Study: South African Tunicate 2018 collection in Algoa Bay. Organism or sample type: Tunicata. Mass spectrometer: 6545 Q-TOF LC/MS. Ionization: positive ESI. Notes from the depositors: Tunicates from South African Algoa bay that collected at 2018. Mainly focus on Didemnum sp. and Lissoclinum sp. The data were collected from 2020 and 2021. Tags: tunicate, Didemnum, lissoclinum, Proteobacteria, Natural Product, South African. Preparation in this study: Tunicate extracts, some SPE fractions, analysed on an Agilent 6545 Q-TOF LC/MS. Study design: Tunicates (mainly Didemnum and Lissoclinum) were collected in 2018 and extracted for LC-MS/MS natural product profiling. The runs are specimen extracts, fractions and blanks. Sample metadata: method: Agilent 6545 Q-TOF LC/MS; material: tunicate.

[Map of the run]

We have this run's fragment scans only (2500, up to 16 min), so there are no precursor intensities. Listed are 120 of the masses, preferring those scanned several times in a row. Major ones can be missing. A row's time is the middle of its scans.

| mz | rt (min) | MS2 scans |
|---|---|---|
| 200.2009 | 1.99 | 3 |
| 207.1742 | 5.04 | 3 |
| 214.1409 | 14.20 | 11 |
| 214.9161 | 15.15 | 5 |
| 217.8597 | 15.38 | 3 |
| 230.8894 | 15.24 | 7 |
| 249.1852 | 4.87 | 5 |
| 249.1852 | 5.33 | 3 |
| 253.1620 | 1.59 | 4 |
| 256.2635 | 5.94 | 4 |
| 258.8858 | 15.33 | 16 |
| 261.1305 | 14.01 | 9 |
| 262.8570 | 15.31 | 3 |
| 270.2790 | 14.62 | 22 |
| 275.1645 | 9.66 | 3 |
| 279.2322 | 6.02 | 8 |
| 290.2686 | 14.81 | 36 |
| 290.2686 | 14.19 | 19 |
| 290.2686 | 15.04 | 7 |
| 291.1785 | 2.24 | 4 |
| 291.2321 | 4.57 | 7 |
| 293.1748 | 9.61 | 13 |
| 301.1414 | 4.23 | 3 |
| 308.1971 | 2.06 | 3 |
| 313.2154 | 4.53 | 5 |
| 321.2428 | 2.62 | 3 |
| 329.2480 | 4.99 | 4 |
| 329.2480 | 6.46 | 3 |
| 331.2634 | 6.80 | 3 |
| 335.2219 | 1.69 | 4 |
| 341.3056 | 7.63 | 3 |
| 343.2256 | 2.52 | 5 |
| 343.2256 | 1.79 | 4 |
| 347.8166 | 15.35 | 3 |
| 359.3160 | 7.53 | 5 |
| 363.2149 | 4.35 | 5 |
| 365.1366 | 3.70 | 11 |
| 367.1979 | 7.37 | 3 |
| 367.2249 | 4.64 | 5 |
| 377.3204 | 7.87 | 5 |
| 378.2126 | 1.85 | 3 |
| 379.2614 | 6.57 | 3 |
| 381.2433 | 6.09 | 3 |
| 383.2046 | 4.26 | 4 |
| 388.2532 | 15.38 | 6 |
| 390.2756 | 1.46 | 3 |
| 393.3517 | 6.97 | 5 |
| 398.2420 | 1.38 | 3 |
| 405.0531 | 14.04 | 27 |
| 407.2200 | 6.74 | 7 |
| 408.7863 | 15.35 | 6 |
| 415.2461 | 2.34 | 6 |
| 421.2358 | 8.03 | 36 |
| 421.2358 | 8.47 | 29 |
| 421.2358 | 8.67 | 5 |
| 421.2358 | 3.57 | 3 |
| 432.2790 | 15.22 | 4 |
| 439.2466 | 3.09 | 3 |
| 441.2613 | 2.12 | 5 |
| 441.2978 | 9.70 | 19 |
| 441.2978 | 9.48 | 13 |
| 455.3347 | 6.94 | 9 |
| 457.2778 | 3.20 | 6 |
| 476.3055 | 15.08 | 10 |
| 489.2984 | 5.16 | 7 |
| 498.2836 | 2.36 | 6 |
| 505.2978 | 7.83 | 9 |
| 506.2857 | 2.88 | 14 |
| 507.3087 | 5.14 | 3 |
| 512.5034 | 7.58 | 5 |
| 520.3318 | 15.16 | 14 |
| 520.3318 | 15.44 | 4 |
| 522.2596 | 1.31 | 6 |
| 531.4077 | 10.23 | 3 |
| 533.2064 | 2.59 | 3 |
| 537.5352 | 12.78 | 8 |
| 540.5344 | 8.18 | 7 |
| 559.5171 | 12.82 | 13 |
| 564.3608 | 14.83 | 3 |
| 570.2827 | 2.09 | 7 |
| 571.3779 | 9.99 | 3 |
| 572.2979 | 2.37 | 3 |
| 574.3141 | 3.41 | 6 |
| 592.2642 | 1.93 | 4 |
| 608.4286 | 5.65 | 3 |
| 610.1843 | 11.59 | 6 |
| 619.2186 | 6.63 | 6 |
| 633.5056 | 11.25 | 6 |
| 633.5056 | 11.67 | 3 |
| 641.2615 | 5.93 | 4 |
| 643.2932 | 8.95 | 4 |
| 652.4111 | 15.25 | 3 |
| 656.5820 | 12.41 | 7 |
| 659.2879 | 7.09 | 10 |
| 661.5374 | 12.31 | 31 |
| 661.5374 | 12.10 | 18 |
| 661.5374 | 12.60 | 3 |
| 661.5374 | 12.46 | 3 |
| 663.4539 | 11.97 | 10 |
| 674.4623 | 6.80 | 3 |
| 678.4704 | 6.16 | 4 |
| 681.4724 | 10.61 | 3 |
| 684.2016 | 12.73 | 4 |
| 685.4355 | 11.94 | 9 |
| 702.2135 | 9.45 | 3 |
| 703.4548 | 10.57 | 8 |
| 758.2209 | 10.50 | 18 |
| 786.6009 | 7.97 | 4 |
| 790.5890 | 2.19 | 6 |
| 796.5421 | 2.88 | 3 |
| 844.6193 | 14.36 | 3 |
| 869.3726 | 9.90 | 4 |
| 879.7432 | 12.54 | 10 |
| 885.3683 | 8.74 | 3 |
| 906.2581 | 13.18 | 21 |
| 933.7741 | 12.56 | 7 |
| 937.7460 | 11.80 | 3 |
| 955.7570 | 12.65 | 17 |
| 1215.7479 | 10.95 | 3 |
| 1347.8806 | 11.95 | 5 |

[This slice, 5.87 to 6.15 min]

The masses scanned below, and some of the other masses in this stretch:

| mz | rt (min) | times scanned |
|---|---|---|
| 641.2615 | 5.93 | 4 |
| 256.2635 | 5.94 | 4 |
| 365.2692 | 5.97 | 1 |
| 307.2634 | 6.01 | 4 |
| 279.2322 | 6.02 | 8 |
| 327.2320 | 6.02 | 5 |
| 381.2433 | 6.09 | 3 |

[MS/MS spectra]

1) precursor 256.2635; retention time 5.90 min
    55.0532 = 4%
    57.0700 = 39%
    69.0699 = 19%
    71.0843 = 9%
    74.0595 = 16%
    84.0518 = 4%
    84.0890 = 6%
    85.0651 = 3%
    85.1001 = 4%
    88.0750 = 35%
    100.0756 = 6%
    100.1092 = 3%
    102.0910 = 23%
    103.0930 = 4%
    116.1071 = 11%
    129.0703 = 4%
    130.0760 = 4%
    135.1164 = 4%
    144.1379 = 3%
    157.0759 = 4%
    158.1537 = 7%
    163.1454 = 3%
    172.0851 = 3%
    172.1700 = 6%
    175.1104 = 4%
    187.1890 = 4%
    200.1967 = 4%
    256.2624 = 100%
[M+H]+ of C16H33NO; a weak lead is Palmitamide, CCCCCCCCCCCCCCCC(N)=O or something close to it. Estimated probability 0.65.
Possible structures for C16H33NO [M+H]+ (probability): Palmitamide, CCCCCCCCCCCCCCCC(N)=O (0.24) | amylamine-C11:0, CCCCCCCCCCC(=O)NCCCCC (0.04) | not listed (0.72)
Fragment ions: m/z 57.0700 C4H9+ | m/z 69.0699 C5H9+ | m/z 74.0595 C3H8NO+ | m/z 85.0651 C5H9O+ | m/z 88.0750 C4H10NO+ | m/z 100.0756 C5H10NO+ | m/z 102.0910 C5H12NO+ | m/z 116.1071 C6H14NO+ | m/z 135.1164 C10H15+ | m/z 144.1379 C8H18NO+ | m/z 158.1537 C9H20NO+ (C7H14 lost) | m/z 172.1700 C10H22NO+ (C6H12 lost) | m/z 256.2624 C16H34NO+ precursor

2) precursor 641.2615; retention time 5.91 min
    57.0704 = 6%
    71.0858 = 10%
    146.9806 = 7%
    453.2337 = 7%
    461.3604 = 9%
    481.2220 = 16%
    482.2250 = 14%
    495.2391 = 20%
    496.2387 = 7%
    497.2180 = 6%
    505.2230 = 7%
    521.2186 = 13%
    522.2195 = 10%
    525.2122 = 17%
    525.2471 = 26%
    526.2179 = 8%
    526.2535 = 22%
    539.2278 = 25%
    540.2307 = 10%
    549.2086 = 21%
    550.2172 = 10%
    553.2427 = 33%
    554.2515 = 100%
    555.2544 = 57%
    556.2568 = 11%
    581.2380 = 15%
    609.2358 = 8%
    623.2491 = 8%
C35H37N4O8+; most likely C35H36N4O8 as [M+H]+. No structure assigned. Estimated probability 0.94. Likely class: Tetrapyrroles and derivatives.
Fragment ions: m/z 57.0704 C4H9+ | m/z 71.0858 C5H11+ | m/z 482.2250 C33H28N3O+ | m/z 496.2387 C34H30N3O+ | m/z 525.2122 C30H29N4O5+ | m/z 539.2278 C31H31N4O5+ | m/z 549.2086 C29H31N3O8+• | m/z 550.2172 C29H32N3O8+ (C6H5N lost) | m/z 553.2427 C32H33N4O5+ (C3H4O3 lost) | m/z 581.2380 C33H33N4O6+ (C2H4O2 lost) | m/z 609.2358 C34H33N4O7+ (CH4O lost) | m/z 623.2491 C35H35N4O7+ (H2O lost)

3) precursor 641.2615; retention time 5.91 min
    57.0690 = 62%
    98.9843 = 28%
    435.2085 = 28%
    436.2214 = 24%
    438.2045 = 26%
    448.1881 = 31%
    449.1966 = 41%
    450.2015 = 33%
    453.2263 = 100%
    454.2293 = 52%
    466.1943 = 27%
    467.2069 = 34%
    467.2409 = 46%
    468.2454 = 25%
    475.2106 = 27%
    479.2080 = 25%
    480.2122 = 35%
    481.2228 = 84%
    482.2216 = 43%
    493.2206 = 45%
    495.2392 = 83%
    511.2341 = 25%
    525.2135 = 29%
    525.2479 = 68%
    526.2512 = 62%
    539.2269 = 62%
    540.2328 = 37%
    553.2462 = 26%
Best ion formula, uncertain: C35H37N4O8+. Estimated probability 0.55.
Fragment ions: m/z 57.0690 C4H9+ | m/z 436.2214 C25H30N3O4+ | m/z 450.2015 C25H28N3O5+ | m/z 466.1943 C25H28N3O6+ | m/z 468.2454 C33H30N3+ | m/z 479.2080 C29H27N4O3+ | m/z 480.2122 C26H30N3O6+ | m/z 482.2216 C33H28N3O+ | m/z 525.2135 C30H29N4O5+ | m/z 539.2269 C31H31N4O5+ | m/z 553.2462 C32H33N4O5+ (C3H4O3 lost)

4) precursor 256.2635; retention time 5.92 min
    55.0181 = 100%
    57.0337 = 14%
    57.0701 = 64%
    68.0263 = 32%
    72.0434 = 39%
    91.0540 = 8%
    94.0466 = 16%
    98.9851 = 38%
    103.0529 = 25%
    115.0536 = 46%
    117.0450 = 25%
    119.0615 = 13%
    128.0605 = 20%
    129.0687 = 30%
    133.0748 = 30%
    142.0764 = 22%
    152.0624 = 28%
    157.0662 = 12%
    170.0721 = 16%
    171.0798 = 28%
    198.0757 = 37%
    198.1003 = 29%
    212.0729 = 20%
Best ion formula, uncertain: C16H34NO+.

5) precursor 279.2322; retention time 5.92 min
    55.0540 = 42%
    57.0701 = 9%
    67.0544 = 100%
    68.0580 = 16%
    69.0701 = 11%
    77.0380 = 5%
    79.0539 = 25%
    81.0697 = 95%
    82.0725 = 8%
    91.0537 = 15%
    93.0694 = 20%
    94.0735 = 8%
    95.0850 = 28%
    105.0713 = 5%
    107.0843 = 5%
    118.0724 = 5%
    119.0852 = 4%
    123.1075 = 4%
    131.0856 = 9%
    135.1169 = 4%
Ion formula C18H31O2+; adduct and structure open. Estimated probability 1.00. Likely class: Fatty Acyls.
Fragment ions: m/z 55.0540 C4H7+ | m/z 57.0701 C4H9+ | m/z 67.0544 C5H7+ | m/z 69.0701 C5H9+ | m/z 77.0380 C6H5+ | m/z 79.0539 C6H7+ | m/z 81.0697 C6H9+ | m/z 91.0537 C7H7+ | m/z 93.0694 C7H9+ | m/z 95.0850 C7H11+ | m/z 119.0852 C9H11+ | m/z 131.0856 C10H11+ | m/z 135.1169 C10H15+

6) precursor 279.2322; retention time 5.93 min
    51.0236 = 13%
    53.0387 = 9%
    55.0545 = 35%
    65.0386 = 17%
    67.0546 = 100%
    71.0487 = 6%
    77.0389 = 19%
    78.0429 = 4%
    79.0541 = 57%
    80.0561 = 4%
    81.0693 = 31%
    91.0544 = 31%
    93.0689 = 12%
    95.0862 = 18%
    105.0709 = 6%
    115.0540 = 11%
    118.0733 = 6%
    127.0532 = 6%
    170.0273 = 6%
C18H31O2+; most likely C18H30O2 as [M+H]+. No structure assigned. Estimated probability 0.72. Likely class: Fatty Acyls.
Fragment ions: m/z 51.0236 C4H3+ | m/z 53.0387 C4H5+ | m/z 55.0545 C4H7+ | m/z 65.0386 C5H5+ | m/z 67.0546 C5H7+ | m/z 71.0487 C4H7O+ | m/z 77.0389 C6H5+ | m/z 79.0541 C6H7+ | m/z 81.0693 C6H9+ | m/z 91.0544 C7H7+ | m/z 93.0689 C7H9+ | m/z 95.0862 C7H11+ | m/z 115.0540 C9H7+

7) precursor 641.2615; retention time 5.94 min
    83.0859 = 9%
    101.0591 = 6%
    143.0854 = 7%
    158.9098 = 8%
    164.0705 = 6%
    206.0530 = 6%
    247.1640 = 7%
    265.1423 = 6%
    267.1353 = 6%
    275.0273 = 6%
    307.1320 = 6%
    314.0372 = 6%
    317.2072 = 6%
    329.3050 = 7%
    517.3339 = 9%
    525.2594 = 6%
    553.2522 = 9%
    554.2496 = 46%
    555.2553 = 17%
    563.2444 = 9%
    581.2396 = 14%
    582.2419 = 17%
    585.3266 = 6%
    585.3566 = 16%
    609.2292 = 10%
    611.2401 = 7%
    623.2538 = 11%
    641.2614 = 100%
Ion formula C35H37N4O8+; adduct and structure open. A better scan would help confirm this.

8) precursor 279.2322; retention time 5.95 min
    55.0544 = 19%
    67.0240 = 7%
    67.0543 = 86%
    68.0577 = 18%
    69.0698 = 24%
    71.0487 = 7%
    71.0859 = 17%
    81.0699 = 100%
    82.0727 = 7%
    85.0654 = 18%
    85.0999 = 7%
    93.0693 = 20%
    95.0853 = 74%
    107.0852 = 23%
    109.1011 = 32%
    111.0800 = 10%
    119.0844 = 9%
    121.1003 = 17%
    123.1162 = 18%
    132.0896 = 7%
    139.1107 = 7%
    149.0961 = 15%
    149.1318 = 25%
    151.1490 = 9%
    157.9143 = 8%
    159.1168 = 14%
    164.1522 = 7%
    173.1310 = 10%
Ion formula C18H31O2+; adduct and structure open. Estimated probability 1.00. Likely class: Fatty Acyls.
Fragment ions: m/z 55.0544 C4H7+ | m/z 67.0543 C5H7+ | m/z 69.0698 C5H9+ | m/z 71.0487 C4H7O+ | m/z 71.0859 C5H11+ | m/z 81.0699 C6H9+ | m/z 85.0654 C5H9O+ | m/z 93.0693 C7H9+ | m/z 95.0853 C7H11+ | m/z 107.0852 C8H11+ | m/z 109.1011 C8H13+ | m/z 111.0800 C7H11O+ | m/z 121.1003 C9H13+ | m/z 123.1162 C9H15+ | m/z 139.1107 C9H15O+ | m/z 149.0961 C10H13O+ | m/z 149.1318 C11H17+ | m/z 151.1490 C11H19+

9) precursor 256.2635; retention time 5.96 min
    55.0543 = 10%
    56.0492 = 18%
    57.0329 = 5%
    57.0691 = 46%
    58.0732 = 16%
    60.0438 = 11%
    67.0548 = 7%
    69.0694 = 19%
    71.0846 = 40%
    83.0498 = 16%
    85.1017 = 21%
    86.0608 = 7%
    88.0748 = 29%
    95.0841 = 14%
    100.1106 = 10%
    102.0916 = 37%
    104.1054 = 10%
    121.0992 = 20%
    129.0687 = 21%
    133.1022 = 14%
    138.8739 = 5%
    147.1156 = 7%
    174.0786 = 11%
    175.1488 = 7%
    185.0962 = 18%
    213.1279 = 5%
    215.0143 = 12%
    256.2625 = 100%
C16H34NO+; most likely C16H33NO as [M+H]+. No structure assigned. Estimated probability 0.88.
Fragment ions: m/z 55.0543 C4H7+ | m/z 56.0492 C3H6N+ | m/z 57.0329 C3H5O+ | m/z 57.0691 C4H9+ | m/z 60.0438 C2H6NO+ | m/z 67.0548 C5H7+ | m/z 69.0694 C5H9+ | m/z 71.0846 C5H11+ | m/z 83.0498 C5H7O+ | m/z 85.1017 C6H13+ | m/z 86.0608 C4H8NO+ | m/z 88.0748 C4H10NO+ | m/z 102.0916 C5H12NO+ | m/z 256.2625 C16H34NO+ precursor

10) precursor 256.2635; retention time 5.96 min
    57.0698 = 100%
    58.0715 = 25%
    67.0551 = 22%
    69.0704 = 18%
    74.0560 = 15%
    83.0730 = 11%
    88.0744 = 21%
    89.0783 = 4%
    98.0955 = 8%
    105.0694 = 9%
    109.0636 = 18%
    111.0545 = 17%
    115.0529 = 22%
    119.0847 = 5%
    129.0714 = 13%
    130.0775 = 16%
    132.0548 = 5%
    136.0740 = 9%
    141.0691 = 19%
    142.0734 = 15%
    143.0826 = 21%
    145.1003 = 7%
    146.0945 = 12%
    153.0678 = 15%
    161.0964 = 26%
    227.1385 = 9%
C16H34NO+; most likely C16H33NO as [M+H]+. No structure assigned.

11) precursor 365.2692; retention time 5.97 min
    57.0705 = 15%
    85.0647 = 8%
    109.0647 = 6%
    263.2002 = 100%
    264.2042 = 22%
Ion formula C22H37O4+; adduct and structure open. Estimated probability 0.97.
Fragment ions: m/z 57.0705 C4H9+ | m/z 85.0647 C5H9O+ | m/z 109.0647 C7H9O+ | m/z 263.2002 C17H27O2+

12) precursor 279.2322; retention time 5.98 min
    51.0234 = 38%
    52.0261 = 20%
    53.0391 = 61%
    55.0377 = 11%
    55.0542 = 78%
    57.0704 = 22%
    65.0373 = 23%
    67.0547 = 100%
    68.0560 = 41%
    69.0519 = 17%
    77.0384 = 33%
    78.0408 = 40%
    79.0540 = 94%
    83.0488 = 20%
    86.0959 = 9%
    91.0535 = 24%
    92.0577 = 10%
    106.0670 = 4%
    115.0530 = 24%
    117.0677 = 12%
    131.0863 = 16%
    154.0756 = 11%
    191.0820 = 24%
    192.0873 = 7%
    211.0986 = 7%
Ion formula C18H31O2+; adduct and structure open. Estimated probability 1.00.
Fragment ions: m/z 51.0234 C4H3+ | m/z 53.0391 C4H5+ | m/z 55.0542 C4H7+ | m/z 57.0704 C4H9+ | m/z 67.0547 C5H7+ | m/z 77.0384 C6H5+ | m/z 79.0540 C6H7+ | m/z 83.0488 C5H7O+ | m/z 91.0535 C7H7+ | m/z 131.0863 C10H11+

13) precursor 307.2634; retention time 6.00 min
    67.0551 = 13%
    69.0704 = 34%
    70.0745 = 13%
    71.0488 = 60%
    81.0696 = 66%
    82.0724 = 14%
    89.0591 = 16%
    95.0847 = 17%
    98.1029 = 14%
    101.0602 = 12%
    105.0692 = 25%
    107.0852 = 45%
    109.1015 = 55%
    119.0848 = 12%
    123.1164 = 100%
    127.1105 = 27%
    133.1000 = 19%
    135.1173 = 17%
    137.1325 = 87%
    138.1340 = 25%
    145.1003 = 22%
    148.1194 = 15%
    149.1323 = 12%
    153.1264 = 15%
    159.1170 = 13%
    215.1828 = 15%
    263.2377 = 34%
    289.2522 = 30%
C20H35O2+; most likely C20H34O2 as [M+H]+. No structure assigned. Estimated probability 0.73.
Fragment ions: m/z 67.0551 C5H7+ | m/z 69.0704 C5H9+ | m/z 71.0488 C4H7O+ | m/z 81.0696 C6H9+ | m/z 95.0847 C7H11+ | m/z 101.0602 C5H9O2+ | m/z 105.0692 C8H9+ | m/z 107.0852 C8H11+ | m/z 109.1015 C8H13+ | m/z 119.0848 C9H11+ | m/z 123.1164 C9H15+ | m/z 135.1173 C10H15+ | m/z 137.1325 C10H17+ | m/z 145.1003 C11H13+ | m/z 149.1323 C11H17+ | m/z 153.1264 C10H17O+ | m/z 159.1170 C12H15+ | m/z 263.2377 C18H31O+ (C2H4O lost) | m/z 289.2522 C20H33O+ (H2O lost)

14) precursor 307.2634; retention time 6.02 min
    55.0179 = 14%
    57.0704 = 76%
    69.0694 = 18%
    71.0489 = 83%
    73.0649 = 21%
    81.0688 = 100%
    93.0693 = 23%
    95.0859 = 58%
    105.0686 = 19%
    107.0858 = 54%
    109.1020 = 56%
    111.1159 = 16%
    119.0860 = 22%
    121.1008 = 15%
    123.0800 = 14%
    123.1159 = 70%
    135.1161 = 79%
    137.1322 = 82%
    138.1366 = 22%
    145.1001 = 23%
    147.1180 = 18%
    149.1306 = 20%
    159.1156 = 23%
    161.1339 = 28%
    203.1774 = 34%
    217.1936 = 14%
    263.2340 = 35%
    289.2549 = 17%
Ion formula C20H35O2+; adduct and structure open. Estimated probability 1.00.
Fragment ions: m/z 55.0179 C3H3O+ | m/z 57.0704 C4H9+ | m/z 69.0694 C5H9+ | m/z 71.0489 C4H7O+ | m/z 73.0649 C4H9O+ | m/z 93.0693 C7H9+ | m/z 95.0859 C7H11+ | m/z 107.0858 C8H11+ | m/z 109.1020 C8H13+ | m/z 111.1159 C8H15+ | m/z 119.0860 C9H11+ | m/z 121.1008 C9H13+ | m/z 123.0800 C8H11O+ | m/z 123.1159 C9H15+ | m/z 135.1161 C10H15+ | m/z 137.1322 C10H17+ | m/z 145.1001 C11H13+

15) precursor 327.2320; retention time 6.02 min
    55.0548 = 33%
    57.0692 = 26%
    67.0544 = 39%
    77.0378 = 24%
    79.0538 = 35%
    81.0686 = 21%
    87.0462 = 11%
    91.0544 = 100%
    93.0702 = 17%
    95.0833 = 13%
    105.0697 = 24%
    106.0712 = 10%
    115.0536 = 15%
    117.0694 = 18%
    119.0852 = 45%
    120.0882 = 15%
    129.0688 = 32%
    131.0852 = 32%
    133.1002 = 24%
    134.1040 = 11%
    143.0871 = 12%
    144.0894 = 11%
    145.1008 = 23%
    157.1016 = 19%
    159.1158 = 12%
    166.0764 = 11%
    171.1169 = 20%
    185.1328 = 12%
Ion formula C22H31O2+; adduct and structure open. Estimated probability 0.92.
Fragment ions: m/z 55.0548 C4H7+ | m/z 57.0692 C4H9+ | m/z 67.0544 C5H7+ | m/z 77.0378 C6H5+ | m/z 79.0538 C6H7+ | m/z 91.0544 C7H7+ | m/z 93.0702 C7H9+ | m/z 105.0697 C8H9+ | m/z 115.0536 C9H7+ | m/z 117.0694 C9H9+ | m/z 119.0852 C9H11+ | m/z 131.0852 C10H11+ | m/z 133.1002 C10H13+ | m/z 145.1008 C11H13+ | m/z 157.1016 C12H13+ | m/z 159.1158 C12H15+ | m/z 171.1169 C13H15+ | m/z 185.1328 C14H17+

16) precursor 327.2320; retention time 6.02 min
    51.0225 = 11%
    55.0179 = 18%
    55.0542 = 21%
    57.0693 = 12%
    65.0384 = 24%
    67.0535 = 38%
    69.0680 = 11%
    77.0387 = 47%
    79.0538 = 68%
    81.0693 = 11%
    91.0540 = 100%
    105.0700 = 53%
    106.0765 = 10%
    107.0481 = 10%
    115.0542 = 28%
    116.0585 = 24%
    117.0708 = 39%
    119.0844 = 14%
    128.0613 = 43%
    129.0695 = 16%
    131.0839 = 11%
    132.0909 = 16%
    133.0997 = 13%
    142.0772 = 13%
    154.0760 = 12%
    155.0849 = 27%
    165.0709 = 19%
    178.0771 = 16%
C22H31O2+; most likely C22H30O2 as [M+H]+. No structure assigned. Estimated probability 0.82.
Fragment ions: m/z 51.0225 C4H3+ | m/z 55.0179 C3H3O+ | m/z 55.0542 C4H7+ | m/z 57.0693 C4H9+ | m/z 65.0384 C5H5+ | m/z 67.0535 C5H7+ | m/z 77.0387 C6H5+ | m/z 79.0538 C6H7+ | m/z 81.0693 C6H9+ | m/z 91.0540 C7H7+ | m/z 105.0700 C8H9+ | m/z 115.0542 C9H7+ | m/z 128.0613 C10H8+• | m/z 129.0695 C10H9+ | m/z 142.0772 C11H10+• | m/z 155.0849 C12H11+ | m/z 178.0771 C14H10+•

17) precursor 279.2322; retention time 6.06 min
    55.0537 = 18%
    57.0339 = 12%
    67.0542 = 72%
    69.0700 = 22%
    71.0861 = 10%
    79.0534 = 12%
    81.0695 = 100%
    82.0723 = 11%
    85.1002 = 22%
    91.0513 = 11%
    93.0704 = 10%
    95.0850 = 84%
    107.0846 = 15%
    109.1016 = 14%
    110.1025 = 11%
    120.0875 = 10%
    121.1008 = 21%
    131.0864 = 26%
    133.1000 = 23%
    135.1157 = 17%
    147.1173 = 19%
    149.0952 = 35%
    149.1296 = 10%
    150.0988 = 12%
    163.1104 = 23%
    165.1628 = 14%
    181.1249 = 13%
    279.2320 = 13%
Ion formula C18H31O2+; adduct and structure open. Estimated probability 1.00. Likely class: Fatty Acyls.
Fragment ions: m/z 55.0537 C4H7+ | m/z 57.0339 C3H5O+ | m/z 67.0542 C5H7+ | m/z 69.0700 C5H9+ | m/z 71.0861 C5H11+ | m/z 79.0534 C6H7+ | m/z 81.0695 C6H9+ | m/z 85.1002 C6H13+ | m/z 93.0704 C7H9+ | m/z 95.0850 C7H11+ | m/z 107.0846 C8H11+ | m/z 109.1016 C8H13+ | m/z 121.1008 C9H13+ | m/z 131.0864 C10H11+ | m/z 147.1173 C11H15+ | m/z 149.0952 C10H13O+ | m/z 165.1628 C12H21+ | m/z 279.2320 C18H31O2+ precursor

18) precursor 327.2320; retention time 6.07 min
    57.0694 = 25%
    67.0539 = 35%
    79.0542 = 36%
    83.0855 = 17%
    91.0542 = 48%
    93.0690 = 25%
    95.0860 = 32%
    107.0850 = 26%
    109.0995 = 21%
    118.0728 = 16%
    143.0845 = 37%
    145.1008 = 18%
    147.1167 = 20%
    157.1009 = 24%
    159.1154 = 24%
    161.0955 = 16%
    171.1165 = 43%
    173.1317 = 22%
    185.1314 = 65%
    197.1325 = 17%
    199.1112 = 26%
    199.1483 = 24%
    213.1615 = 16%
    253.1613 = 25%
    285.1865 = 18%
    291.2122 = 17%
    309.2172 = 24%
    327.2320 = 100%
Ion formula C22H31O2+; adduct and structure open. Estimated probability 0.99.
Fragment ions: m/z 57.0694 C4H9+ | m/z 67.0539 C5H7+ | m/z 79.0542 C6H7+ | m/z 83.0855 C6H11+ | m/z 91.0542 C7H7+ | m/z 93.0690 C7H9+ | m/z 95.0860 C7H11+ | m/z 107.0850 C8H11+ | m/z 143.0845 C11H11+ | m/z 145.1008 C11H13+ | m/z 147.1167 C11H15+ | m/z 157.1009 C12H13+ | m/z 161.0955 C11H13O+ | m/z 171.1165 C13H15+ | m/z 173.1317 C13H17+ | m/z 185.1314 C14H17+ | m/z 197.1325 C15H17+ | m/z 199.1112 C14H15O+ | m/z 199.1483 C15H19+ | m/z 291.2122 C22H27+ (2 H2O lost) | m/z 327.2320 C22H31O2+ precursor

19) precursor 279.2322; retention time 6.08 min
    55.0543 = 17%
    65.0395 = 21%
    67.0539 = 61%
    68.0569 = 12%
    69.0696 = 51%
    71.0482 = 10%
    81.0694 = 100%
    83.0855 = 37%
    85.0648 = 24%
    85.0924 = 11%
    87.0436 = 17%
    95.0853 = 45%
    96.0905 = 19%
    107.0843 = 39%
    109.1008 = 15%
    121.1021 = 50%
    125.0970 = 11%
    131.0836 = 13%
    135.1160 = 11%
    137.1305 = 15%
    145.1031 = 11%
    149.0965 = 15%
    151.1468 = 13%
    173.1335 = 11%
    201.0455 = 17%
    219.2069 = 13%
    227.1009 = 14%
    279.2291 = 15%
Ion formula C18H31O2+; adduct and structure open. Estimated probability 1.00.
Fragment ions: m/z 55.0543 C4H7+ | m/z 67.0539 C5H7+ | m/z 69.0696 C5H9+ | m/z 71.0482 C4H7O+ | m/z 81.0694 C6H9+ | m/z 83.0855 C6H11+ | m/z 85.0648 C5H9O+ | m/z 87.0436 C4H7O2+ | m/z 95.0853 C7H11+ | m/z 109.1008 C8H13+ | m/z 121.1021 C9H13+ | m/z 125.0970 C8H13O+ | m/z 135.1160 C10H15+ | m/z 149.0965 C10H13O+ | m/z 279.2291 C18H31O2+ precursor

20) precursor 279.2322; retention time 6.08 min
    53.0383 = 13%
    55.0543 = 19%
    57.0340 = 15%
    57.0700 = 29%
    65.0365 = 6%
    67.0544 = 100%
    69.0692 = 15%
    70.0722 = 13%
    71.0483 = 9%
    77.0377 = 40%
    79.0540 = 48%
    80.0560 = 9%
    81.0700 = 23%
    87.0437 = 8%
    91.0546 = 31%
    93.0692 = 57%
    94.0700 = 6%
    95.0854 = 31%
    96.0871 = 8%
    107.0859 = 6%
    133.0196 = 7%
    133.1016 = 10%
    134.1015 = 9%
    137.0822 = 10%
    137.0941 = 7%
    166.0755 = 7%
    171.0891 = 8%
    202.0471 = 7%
C18H31O2+; most likely C18H30O2 as [M+H]+. No structure assigned. Estimated probability 0.70. Likely class: Fatty Acyls.
Fragment ions: m/z 53.0383 C4H5+ | m/z 55.0543 C4H7+ | m/z 57.0340 C3H5O+ | m/z 57.0700 C4H9+ | m/z 67.0544 C5H7+ | m/z 69.0692 C5H9+ | m/z 71.0483 C4H7O+ | m/z 77.0377 C6H5+ | m/z 79.0540 C6H7+ | m/z 81.0700 C6H9+ | m/z 87.0437 C4H7O2+ | m/z 91.0546 C7H7+ | m/z 93.0692 C7H9+ | m/z 95.0854 C7H11+ | m/z 107.0859 C8H11+ | m/z 133.1016 C10H13+

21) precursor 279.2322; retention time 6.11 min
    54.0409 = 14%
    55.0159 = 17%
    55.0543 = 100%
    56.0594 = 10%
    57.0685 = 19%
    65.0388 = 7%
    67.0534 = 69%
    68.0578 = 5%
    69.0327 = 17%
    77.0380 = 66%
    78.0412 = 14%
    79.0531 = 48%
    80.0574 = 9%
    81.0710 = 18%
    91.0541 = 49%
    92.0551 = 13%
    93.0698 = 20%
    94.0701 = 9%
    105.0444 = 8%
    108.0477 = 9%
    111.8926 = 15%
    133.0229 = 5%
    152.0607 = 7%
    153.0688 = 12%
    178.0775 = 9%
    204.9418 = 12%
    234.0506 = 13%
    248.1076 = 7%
Ion formula C18H31O2+; adduct and structure open. Estimated probability 0.98. Likely class: Fatty Acyls. A better scan would help confirm this.
Fragment ions: m/z 55.0543 C4H7+ | m/z 65.0388 C5H5+ | m/z 67.0534 C5H7+ | m/z 69.0327 C4H5O+ | m/z 77.0380 C6H5+ | m/z 91.0541 C7H7+ | m/z 93.0698 C7H9+

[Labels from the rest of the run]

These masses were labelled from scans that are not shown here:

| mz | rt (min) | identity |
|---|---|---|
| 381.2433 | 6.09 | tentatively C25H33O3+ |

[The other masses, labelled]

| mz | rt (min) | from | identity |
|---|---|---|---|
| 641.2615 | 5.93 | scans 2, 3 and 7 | probably C35H36N4O8 [M+H]+ |
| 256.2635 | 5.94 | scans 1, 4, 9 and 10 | tentatively Palmitamide or an isomer, C16H33NO [M+H]+, usually a lab contaminant |
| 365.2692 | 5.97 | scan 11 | C22H37O4+ |
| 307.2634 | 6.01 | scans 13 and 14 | probably C20H34O2 [M+H]+ |
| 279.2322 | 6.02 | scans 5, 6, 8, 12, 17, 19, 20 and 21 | probably C18H30O2 [M+H]+ |
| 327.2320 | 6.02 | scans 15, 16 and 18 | probably C22H30O2 [M+H]+ |